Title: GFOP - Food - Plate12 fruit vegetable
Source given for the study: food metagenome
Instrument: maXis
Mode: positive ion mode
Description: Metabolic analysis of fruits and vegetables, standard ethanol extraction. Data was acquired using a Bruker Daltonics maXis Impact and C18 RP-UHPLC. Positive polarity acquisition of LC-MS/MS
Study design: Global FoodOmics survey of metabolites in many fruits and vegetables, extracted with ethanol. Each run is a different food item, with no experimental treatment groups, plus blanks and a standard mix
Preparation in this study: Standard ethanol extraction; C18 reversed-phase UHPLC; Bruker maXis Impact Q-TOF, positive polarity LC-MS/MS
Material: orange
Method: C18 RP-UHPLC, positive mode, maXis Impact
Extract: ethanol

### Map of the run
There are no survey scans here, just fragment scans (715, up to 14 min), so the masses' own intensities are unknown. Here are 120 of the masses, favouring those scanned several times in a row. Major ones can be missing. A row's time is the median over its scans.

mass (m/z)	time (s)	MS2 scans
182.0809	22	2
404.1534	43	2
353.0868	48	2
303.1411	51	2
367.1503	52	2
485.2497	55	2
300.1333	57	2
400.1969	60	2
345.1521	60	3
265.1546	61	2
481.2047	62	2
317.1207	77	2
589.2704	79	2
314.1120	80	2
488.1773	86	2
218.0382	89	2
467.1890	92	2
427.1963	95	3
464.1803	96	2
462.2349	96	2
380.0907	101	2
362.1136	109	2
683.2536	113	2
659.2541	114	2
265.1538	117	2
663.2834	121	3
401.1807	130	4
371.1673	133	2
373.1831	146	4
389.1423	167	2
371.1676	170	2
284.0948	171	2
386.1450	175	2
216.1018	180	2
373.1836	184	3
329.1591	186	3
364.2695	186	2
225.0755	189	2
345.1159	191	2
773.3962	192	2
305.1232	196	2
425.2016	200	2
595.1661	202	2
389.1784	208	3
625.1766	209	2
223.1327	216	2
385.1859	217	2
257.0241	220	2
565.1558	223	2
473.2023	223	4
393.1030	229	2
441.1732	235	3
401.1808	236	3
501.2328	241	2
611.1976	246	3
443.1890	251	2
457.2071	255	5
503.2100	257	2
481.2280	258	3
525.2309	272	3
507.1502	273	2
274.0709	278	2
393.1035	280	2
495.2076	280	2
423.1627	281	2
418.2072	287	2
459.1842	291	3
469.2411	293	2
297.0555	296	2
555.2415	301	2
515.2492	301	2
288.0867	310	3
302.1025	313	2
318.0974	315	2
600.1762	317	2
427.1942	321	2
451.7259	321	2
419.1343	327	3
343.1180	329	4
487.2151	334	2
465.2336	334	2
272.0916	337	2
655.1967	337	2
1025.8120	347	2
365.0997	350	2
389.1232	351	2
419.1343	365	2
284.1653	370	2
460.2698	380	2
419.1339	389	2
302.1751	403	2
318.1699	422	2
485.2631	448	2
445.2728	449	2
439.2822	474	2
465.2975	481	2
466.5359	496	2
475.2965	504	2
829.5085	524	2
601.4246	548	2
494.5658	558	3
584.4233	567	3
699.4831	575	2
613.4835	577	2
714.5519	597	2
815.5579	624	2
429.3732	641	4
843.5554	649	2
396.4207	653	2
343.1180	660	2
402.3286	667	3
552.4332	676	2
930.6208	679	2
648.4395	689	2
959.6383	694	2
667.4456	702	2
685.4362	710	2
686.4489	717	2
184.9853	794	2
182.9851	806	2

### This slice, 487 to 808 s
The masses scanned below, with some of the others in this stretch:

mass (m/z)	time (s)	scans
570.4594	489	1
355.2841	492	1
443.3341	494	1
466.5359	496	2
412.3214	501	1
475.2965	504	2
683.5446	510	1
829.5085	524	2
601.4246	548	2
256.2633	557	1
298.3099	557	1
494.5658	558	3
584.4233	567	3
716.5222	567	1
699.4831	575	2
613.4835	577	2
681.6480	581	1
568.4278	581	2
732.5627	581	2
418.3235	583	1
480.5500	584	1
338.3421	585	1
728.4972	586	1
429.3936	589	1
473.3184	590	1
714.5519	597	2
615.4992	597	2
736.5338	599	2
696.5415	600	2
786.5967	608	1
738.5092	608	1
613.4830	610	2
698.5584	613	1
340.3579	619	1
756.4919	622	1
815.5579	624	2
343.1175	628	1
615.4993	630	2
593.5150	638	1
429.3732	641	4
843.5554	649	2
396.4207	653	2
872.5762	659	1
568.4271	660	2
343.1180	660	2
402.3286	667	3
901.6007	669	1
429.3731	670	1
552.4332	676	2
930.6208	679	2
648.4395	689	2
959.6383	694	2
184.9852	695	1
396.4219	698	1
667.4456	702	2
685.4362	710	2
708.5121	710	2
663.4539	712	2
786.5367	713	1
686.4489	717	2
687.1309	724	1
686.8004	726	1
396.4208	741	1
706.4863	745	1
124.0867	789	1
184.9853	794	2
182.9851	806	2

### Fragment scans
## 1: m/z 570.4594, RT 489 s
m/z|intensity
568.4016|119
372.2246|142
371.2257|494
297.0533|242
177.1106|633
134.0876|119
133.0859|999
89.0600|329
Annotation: C29H64NO9+; most likely C29H60O9 as [M+NH4]+. No structure assigned. Likely class: Organooxygen compounds.
Fragment ions: 371.2257 C16H35O9+; 133.0859 C6H13O3+; 89.0600 C4H9O2+
Possible structures for C29H60O9 [M+NH4]+ (probability): 0.26 CCCCCCCCCCCC(C)OCCOCCOCCOCCOCCOCCOCCOCCO; 0.14 CCCCCCCCCCCCCOCCOCCOCCOCCOCCOCCOCCOCCO; 0.04 CCCCCCCCCCC(CC)OCCOCCOCCOCCOCCOCCOCCOCCO (in silico); 0.03 CCCCCCC(CCCCCC)OCCOCCOCCOCCOCCOCCOCCOCCO (in silico); 0.53 something else

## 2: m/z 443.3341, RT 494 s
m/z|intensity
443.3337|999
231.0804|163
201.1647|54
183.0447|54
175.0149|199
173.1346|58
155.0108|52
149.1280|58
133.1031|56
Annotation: Best ion formula, uncertain: C23H48NaO6+. This ion alone may not settle the call.

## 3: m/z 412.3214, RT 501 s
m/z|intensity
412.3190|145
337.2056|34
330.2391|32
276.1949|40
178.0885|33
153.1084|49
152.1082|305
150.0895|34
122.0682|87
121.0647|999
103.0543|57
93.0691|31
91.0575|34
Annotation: By mass alone: 121.0647 C8H9O+, 103.0543 C8H7+.

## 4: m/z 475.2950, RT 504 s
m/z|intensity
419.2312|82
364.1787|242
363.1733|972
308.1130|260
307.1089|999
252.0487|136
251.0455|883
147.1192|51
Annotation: [M+H]+ of C28H43O4P, probably bis(2,4-ditert-butylphenyl) hydrogen phosphate, CC(C)(C)c1ccc(OP(=O)(O)Oc2ccc(C(C)(C)C)cc2C(C)(C)C)c(C(C)(C)C)c1. Likely class: Organic phosphoric acids and derivatives.
Fragment ions: 363.1733 C20H28O4P+; 307.1089 C16H20O4P+
Possible structures for C28H43O4P [M+H]+ (probability): 0.70 bis(2,4-ditert-butylphenyl) hydrogen phosphate, CC(C)(C)c1ccc(OP(=O)(O)Oc2ccc(C(C)(C)C)cc2C(C)(C)C)c(C(C)(C)C)c1; 0.30 something else

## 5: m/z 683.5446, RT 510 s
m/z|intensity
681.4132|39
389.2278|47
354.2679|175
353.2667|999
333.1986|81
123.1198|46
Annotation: The ion is C38H76NaO8+.
Fragment ions: 353.2667 C19H38NaO4+

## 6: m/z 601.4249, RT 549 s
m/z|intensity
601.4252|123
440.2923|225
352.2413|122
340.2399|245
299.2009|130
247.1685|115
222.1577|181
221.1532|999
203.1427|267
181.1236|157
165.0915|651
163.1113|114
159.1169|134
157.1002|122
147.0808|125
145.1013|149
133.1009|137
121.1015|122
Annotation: Best ion formula, uncertain: C40H57O4+.
Fragment ions: 601.4252 C40H57O4+ precursor; 440.2923 C28H40O4+•; 340.2399 C23H32O2+•; 299.2009 C20H27O2+; 247.1685 C16H23O2+; 221.1532 C14H21O2+; 203.1427 C14H19O+; 165.0915 C10H13O2+; 163.1113 C11H15O+; 159.1169 C12H15+; 157.1002 C12H13+; 147.0808 C10H11O+; 145.1013 C11H13+; 133.1009 C10H13+; 121.1015 C9H13+

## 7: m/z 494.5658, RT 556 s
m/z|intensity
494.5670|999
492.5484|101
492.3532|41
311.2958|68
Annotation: The ion is C34H72N+.

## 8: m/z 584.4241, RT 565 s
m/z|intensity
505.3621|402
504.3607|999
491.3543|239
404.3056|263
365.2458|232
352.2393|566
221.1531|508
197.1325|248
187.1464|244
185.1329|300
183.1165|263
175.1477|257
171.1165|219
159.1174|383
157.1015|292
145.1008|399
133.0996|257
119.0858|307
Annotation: By mass alone: 171.1165 C13H15+, 159.1174 C12H15+, 157.1015 C12H13+, 145.1008 C11H13+, 119.0858 C9H11+.

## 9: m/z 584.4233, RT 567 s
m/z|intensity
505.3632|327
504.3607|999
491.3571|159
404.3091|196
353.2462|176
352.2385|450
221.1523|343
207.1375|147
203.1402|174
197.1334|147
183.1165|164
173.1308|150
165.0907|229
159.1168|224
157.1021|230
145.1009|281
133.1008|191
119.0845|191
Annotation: By mass alone: 159.1168 C12H15+, 145.1009 C11H13+, 133.1008 C10H13+.

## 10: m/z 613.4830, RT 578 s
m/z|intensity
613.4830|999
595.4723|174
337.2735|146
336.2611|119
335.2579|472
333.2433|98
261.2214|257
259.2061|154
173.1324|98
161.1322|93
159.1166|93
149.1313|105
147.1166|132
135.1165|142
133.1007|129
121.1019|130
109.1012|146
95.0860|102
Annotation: The ion is C39H65O5+. Likely class: Glycerolipids.
Fragment ions: 613.4830 C39H65O5+ precursor; 595.4723 C39H63O4+ (H2O lost); 337.2735 C21H37O3+; 335.2579 C21H35O3+; 333.2433 C21H33O3+; 261.2214 C18H29O+; 259.2061 C18H27O+; 173.1324 C13H17+; 161.1322 C12H17+; 159.1166 C12H15+; 147.1166 C11H15+; 135.1165 C10H15+; 133.1007 C10H13+; 121.1019 C9H13+; 109.1012 C8H13+; 95.0860 C7H11+

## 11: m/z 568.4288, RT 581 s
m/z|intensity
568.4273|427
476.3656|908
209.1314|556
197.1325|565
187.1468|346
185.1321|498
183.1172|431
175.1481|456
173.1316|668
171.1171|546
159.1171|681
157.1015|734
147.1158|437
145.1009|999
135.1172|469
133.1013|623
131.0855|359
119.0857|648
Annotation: By mass alone: 171.1171 C13H15+, 159.1171 C12H15+, 157.1015 C12H13+, 145.1009 C11H13+, 135.1172 C10H15+, 133.1013 C10H13+, 131.0855 C10H11+, 119.0857 C9H11+.

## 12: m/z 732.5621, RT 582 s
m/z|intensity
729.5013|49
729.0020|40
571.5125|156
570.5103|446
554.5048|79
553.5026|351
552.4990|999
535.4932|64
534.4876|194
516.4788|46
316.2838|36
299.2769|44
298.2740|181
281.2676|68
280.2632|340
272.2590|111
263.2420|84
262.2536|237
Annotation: C40H78NO10+; most likely C40H77NO10 as [M+H]+. No structure assigned. Likely class: Sphingolipids.
Fragment ions: 570.5103 C34H68NO5+; 552.4990 C34H66NO4+; 534.4876 C34H64NO3+; 298.2740 C18H36NO2+; 280.2632 C18H34NO+; 272.2590 C16H34NO2+; 262.2536 C18H32N+

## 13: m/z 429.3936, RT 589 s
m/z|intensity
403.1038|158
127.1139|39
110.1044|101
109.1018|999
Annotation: The ion is C26H53O4+.
Fragment ions: 109.1018 C8H13+

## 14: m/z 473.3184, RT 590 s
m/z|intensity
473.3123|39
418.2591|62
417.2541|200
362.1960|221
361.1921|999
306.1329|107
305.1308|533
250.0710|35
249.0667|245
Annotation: C29H46O3P+; most likely C29H45O3P as [M+H]+. No structure assigned.
Fragment ions: 473.3123 C29H46O3P+ precursor; 417.2541 C25H38O3P+ (C4H8 lost); 361.1921 C21H30O3P+; 305.1308 C17H22O3P+; 249.0667 C13H14O3P+
Possible structures for C29H45O3P [M+H]+ (probability): 0.25 CC(C)(C)c1ccc(OP(C)(=O)Oc2ccc(C(C)(C)C)cc2C(C)(C)C)c(C(C)(C)C)c1; 0.14 bis(2,4-ditert-butylphenyl) methyl phosphite, COP(Oc1ccc(C(C)(C)C)cc1C(C)(C)C)Oc1ccc(C(C)(C)C)cc1C(C)(C)C; 0.11 Cc1cc(C(C)(C)C)c(OP(O)Oc2ccc(C(C)(C)C)cc2C(C)(C)C)c(C(C)(C)C)c1; 0.50 something else

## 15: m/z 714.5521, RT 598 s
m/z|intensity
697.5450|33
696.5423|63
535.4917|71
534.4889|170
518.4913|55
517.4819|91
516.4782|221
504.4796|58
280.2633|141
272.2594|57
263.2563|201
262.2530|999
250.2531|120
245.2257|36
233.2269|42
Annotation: Tentatively the lipid HexCer 34:2;O3 (C40H75NO9, [M+H]+).
Fragment ions: 696.5423 C40H74NO8+ (H2O lost); 534.4889 C34H64NO3+; 518.4913 C34H64NO2+; 516.4782 C34H62NO2+; 504.4796 C33H62NO2+; 280.2633 C18H34NO+; 272.2594 C16H34NO2+; 262.2530 C18H32N+; 250.2531 C17H32N+; 233.2269 C17H29+

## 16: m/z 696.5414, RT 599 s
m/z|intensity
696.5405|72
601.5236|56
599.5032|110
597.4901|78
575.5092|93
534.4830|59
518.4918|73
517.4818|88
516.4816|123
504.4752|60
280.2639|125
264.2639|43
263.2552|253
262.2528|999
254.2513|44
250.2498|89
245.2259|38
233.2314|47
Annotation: Elutes with scan 15, and the two masses fit one molecule, C40H75NO9, as [M+H]+ there and [M+H-H2O]+ here. That would make the ion C40H74NO8+.
Fragment ions: 696.5405 C40H74NO8+ precursor; 599.5032 C39H67O4+; 597.4901 C39H65O4+; 518.4918 C34H64NO2+; 517.4818 C31H65O5+; 504.4752 C33H62NO2+; 280.2639 C18H34NO+; 262.2528 C18H32N+

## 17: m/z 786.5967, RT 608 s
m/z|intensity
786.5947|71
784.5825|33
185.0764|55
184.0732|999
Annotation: The ion is C44H85NO8P+.
Fragment ions: 786.5947 C44H85NO8P+ precursor; 184.0732 C5H15NO4P+

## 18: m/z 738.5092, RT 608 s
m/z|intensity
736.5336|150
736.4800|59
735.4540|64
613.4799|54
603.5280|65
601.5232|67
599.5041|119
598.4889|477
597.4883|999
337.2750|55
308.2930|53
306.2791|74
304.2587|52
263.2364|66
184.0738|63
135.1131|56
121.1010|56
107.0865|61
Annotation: The ion is C41H73NO8P+. Likely class: Glycerophospholipids.
Fragment ions: 599.5041 C39H67O4+; 597.4883 C39H65O4+; 337.2750 C21H37O3+; 306.2791 C20H36NO+; 263.2364 C18H31O+; 184.0738 C5H15NO4P+; 121.1010 C9H13+

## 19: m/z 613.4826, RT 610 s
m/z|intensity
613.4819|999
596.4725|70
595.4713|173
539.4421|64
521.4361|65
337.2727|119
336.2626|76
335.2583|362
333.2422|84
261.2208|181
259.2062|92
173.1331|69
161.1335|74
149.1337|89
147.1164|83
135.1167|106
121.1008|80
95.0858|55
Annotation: C39H65O5+; most likely C39H64O5 as [M+H]+. No structure assigned. Likely class: Glycerolipids.
Fragment ions: 613.4819 C39H65O5+ precursor; 595.4713 C39H63O4+ (H2O lost); 521.4361 C36H57O2+ (C3H8O3 lost); 337.2727 C21H37O3+; 335.2583 C21H35O3+; 333.2422 C21H33O3+; 261.2208 C18H29O+; 259.2062 C18H27O+; 173.1331 C13H17+; 147.1164 C11H15+; 135.1167 C10H15+; 121.1008 C9H13+; 95.0858 C7H11+

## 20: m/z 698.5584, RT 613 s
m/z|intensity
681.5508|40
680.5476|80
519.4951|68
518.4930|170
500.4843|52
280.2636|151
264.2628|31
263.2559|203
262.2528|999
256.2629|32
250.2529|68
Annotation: C40H76NO8+; most likely C40H75NO8 as [M+H]+. No structure assigned. Likely class: Sphingolipids.
Fragment ions: 680.5476 C40H74NO7+ (H2O lost); 518.4930 C34H64NO2+; 500.4843 C34H62NO+; 280.2636 C18H34NO+; 262.2528 C18H32N+; 250.2529 C17H32N+

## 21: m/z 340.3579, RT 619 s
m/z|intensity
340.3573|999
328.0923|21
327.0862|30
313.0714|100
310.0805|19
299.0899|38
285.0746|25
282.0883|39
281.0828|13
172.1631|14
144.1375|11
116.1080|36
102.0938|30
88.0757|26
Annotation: Best ion formula, uncertain: C22H46NO+. The call may need more than this one scan.

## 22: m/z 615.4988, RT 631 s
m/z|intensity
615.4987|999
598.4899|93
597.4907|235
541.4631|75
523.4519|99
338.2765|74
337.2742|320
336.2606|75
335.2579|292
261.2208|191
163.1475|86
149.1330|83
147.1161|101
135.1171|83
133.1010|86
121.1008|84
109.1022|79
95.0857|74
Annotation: Best ion formula, uncertain: C39H67O5+.
Fragment ions: 615.4987 C39H67O5+ precursor; 541.4631 C36H61O3+ (C3H6O2 lost); 523.4519 C36H59O2+ (C3H8O3 lost); 337.2742 C21H37O3+; 335.2579 C21H35O3+; 261.2208 C18H29O+; 163.1475 C12H19+; 149.1330 C11H17+; 147.1161 C11H15+; 135.1171 C10H15+; 133.1010 C10H13+; 121.1008 C9H13+; 95.0857 C7H11+

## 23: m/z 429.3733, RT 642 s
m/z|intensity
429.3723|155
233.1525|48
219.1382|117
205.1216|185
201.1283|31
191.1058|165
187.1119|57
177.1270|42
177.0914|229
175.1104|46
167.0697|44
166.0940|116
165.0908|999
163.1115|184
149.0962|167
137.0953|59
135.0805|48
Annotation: C29H49O2+; most likely C29H48O2 as [M+H]+. No structure assigned. Likely class: Prenol lipids.
Fragment ions: 429.3723 C29H49O2+ precursor; 233.1525 C15H21O2+; 219.1382 C14H19O2+; 205.1216 C13H17O2+; 191.1058 C12H15O2+; 187.1119 C13H15O+; 177.1270 C12H17O+; 177.0914 C11H13O2+; 165.0908 C10H13O2+; 163.1115 C11H15O+; 149.0962 C10H13O+; 137.0953 C9H13O+; 135.0805 C9H11O+

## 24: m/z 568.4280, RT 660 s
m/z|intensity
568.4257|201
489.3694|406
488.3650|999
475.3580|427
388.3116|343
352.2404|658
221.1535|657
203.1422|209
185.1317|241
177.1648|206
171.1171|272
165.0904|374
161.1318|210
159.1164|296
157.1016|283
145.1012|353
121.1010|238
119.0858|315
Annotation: By mass alone: 171.1171 C13H15+, 161.1318 C12H17+, 159.1164 C12H15+, 157.1016 C12H13+, 145.1012 C11H13+, 121.1010 C9H13+, 119.0858 C9H11+.

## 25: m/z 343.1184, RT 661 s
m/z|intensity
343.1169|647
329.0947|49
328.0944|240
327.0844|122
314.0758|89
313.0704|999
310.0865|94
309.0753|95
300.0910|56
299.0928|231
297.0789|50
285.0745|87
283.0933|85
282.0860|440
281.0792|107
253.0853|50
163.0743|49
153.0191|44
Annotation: Putatively zapotin (C19H18O6, [M+H]+): COc1cccc(OC)c1-c1cc(=O)c2c(OC)c(OC)ccc2o1 Could also be Scutellarein tetramethyl ether (COc1ccc(-c2cc(=O)c3c(OC)c(OC)c(OC)cc3o2)cc1). Compound class: Phenylpropanoids and polyketides / Flavonoids.
Fragment ions: 343.1169 C19H19O6+ precursor; 328.0944 C18H16O6+•; 313.0704 C17H13O6+ (C2H6 lost); 309.0753 C18H13O5+; 253.0853 C16H13O3+ (C3H6O3 lost)

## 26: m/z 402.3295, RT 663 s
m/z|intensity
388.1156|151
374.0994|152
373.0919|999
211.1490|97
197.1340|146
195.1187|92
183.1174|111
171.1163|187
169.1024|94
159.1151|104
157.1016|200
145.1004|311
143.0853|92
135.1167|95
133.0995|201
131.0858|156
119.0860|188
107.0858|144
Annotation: By mass alone: 171.1163 C13H15+, 157.1016 C12H13+, 145.1004 C11H13+, 143.0853 C11H11+, 135.1167 C10H15+, 131.0858 C10H11+, 119.0860 C9H11+, 107.0858 C8H11+.

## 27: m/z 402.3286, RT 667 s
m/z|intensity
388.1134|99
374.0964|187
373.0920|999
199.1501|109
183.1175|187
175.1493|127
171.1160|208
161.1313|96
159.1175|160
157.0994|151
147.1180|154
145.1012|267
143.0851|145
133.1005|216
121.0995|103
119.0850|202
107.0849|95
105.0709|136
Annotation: By mass alone: 145.1012 C11H13+, 143.0851 C11H11+, 133.1005 C10H13+, 119.0850 C9H11+, 107.0849 C8H11+.

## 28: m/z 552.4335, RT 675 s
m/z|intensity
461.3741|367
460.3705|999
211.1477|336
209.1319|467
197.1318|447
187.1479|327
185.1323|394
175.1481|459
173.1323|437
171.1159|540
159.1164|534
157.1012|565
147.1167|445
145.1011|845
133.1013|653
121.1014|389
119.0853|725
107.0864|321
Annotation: By mass alone: 173.1323 C13H17+, 159.1164 C12H15+, 157.1012 C12H13+, 147.1167 C11H15+, 145.1011 C11H13+, 133.1013 C10H13+, 121.1014 C9H13+, 119.0853 C9H11+.

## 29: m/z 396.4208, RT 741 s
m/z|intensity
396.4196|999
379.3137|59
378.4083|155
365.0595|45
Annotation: The ion is C26H54NO+.
Fragment ions: 396.4196 C26H54NO+ precursor; 378.4083 C26H52N+ (H2O lost)

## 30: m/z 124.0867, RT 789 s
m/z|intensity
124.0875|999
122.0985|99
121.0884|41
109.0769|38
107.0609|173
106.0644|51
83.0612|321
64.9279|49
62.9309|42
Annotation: The ion is C6H10N3+. Likely class: Diazines.
Fragment ions: 124.0875 C6H10N3+ precursor; 107.0609 C6H7N2+ (NH3 lost); 83.0612 C4H7N2+ (C2H3N lost)

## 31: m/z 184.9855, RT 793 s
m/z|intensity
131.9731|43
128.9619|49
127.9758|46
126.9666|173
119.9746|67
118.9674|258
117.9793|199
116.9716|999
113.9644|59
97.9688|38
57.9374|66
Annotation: Likely inorganic or metal-containing ion.

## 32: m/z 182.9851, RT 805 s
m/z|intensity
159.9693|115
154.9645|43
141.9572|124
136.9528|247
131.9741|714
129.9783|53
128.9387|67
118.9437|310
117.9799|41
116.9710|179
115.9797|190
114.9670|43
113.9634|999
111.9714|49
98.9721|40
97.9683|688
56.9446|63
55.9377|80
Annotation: Likely inorganic or metal-containing ion.

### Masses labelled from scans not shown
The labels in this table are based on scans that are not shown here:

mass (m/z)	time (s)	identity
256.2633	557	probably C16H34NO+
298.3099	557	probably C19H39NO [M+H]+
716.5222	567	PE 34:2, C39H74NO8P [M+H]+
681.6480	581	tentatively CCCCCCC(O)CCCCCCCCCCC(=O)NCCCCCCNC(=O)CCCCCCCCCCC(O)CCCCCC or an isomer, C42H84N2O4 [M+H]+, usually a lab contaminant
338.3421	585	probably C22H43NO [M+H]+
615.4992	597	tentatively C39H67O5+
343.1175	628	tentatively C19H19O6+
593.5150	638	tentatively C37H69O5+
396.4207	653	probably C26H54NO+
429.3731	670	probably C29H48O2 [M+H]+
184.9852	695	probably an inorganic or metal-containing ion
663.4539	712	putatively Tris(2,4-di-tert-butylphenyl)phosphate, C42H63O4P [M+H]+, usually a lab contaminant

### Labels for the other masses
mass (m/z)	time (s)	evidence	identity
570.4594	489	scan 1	probably C29H60O9 [M+NH4]+
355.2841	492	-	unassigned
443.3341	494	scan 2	tentatively C23H48NaO6+
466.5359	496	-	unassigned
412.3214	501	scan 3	unassigned
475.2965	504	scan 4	likely bis(2,4-ditert-butylphenyl) hydrogen phosphate, C28H43O4P [M+H]+, usually a lab contaminant
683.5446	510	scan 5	C38H76NaO8+
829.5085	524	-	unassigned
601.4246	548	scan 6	tentatively C40H57O4+
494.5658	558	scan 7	probably C34H72N+
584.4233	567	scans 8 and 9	unassigned
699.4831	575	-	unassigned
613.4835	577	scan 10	C39H65O5+
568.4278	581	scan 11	unassigned
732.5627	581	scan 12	probably C40H77NO10 [M+H]+
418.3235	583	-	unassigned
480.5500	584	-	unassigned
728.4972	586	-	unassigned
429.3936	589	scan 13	C26H53O4+
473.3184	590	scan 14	probably C29H45O3P [M+H]+
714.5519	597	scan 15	tentatively HexCer 34:2;O3, C40H75NO9 [M+H]+
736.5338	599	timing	probably [M+Na]+ of the molecule that gives 714.5519 (tentatively HexCer 34:2;O3)
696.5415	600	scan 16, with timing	probably [M+H-H2O]+ of the molecule that gives 714.5519 (tentatively HexCer 34:2;O3)
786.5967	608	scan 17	C44H85NO8P+
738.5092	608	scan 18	C41H73NO8P+
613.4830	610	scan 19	probably C39H64O5 [M+H]+
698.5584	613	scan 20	probably C40H75NO8 [M+H]+
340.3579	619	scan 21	tentatively C22H46NO+
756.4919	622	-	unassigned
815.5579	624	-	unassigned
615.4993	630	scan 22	tentatively C39H67O5+
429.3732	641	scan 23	probably C29H48O2 [M+H]+
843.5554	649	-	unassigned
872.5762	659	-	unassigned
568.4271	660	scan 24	unassigned
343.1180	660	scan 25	putatively zapotin or an isomer, C19H18O6 [M+H]+
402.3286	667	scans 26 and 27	unassigned
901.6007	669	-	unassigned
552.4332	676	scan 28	unassigned
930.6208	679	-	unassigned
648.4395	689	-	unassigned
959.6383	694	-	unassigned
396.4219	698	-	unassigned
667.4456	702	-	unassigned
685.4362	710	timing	probably [M+Na]+ of the molecule that gives 663.4539 (putatively Tris(2,4-di-tert-butylphenyl)phosphate), usually a lab contaminant
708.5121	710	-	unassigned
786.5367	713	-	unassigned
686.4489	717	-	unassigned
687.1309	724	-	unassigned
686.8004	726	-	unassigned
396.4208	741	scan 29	C26H54NO+
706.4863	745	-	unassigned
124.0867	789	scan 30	C6H10N3+
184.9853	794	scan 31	probably an inorganic or metal-containing ion
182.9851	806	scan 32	probably an inorganic or metal-containing ion

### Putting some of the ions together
- At 597 s, 3 masses probably come from one molecule, tentatively HexCer 34:2;O3 (C40H75NO9): 714.5519 [M+H]+, 736.5338 [M+Na]+ and 696.5415 [M+H-H2O]+.
- At 712 s, 2 masses probably come from one molecule, putatively Tris(2,4-di-tert-butylphenyl)phosphate (C42H63O4P), usually a lab contaminant: 663.4539 [M+H]+ and 685.4362 [M+Na]+.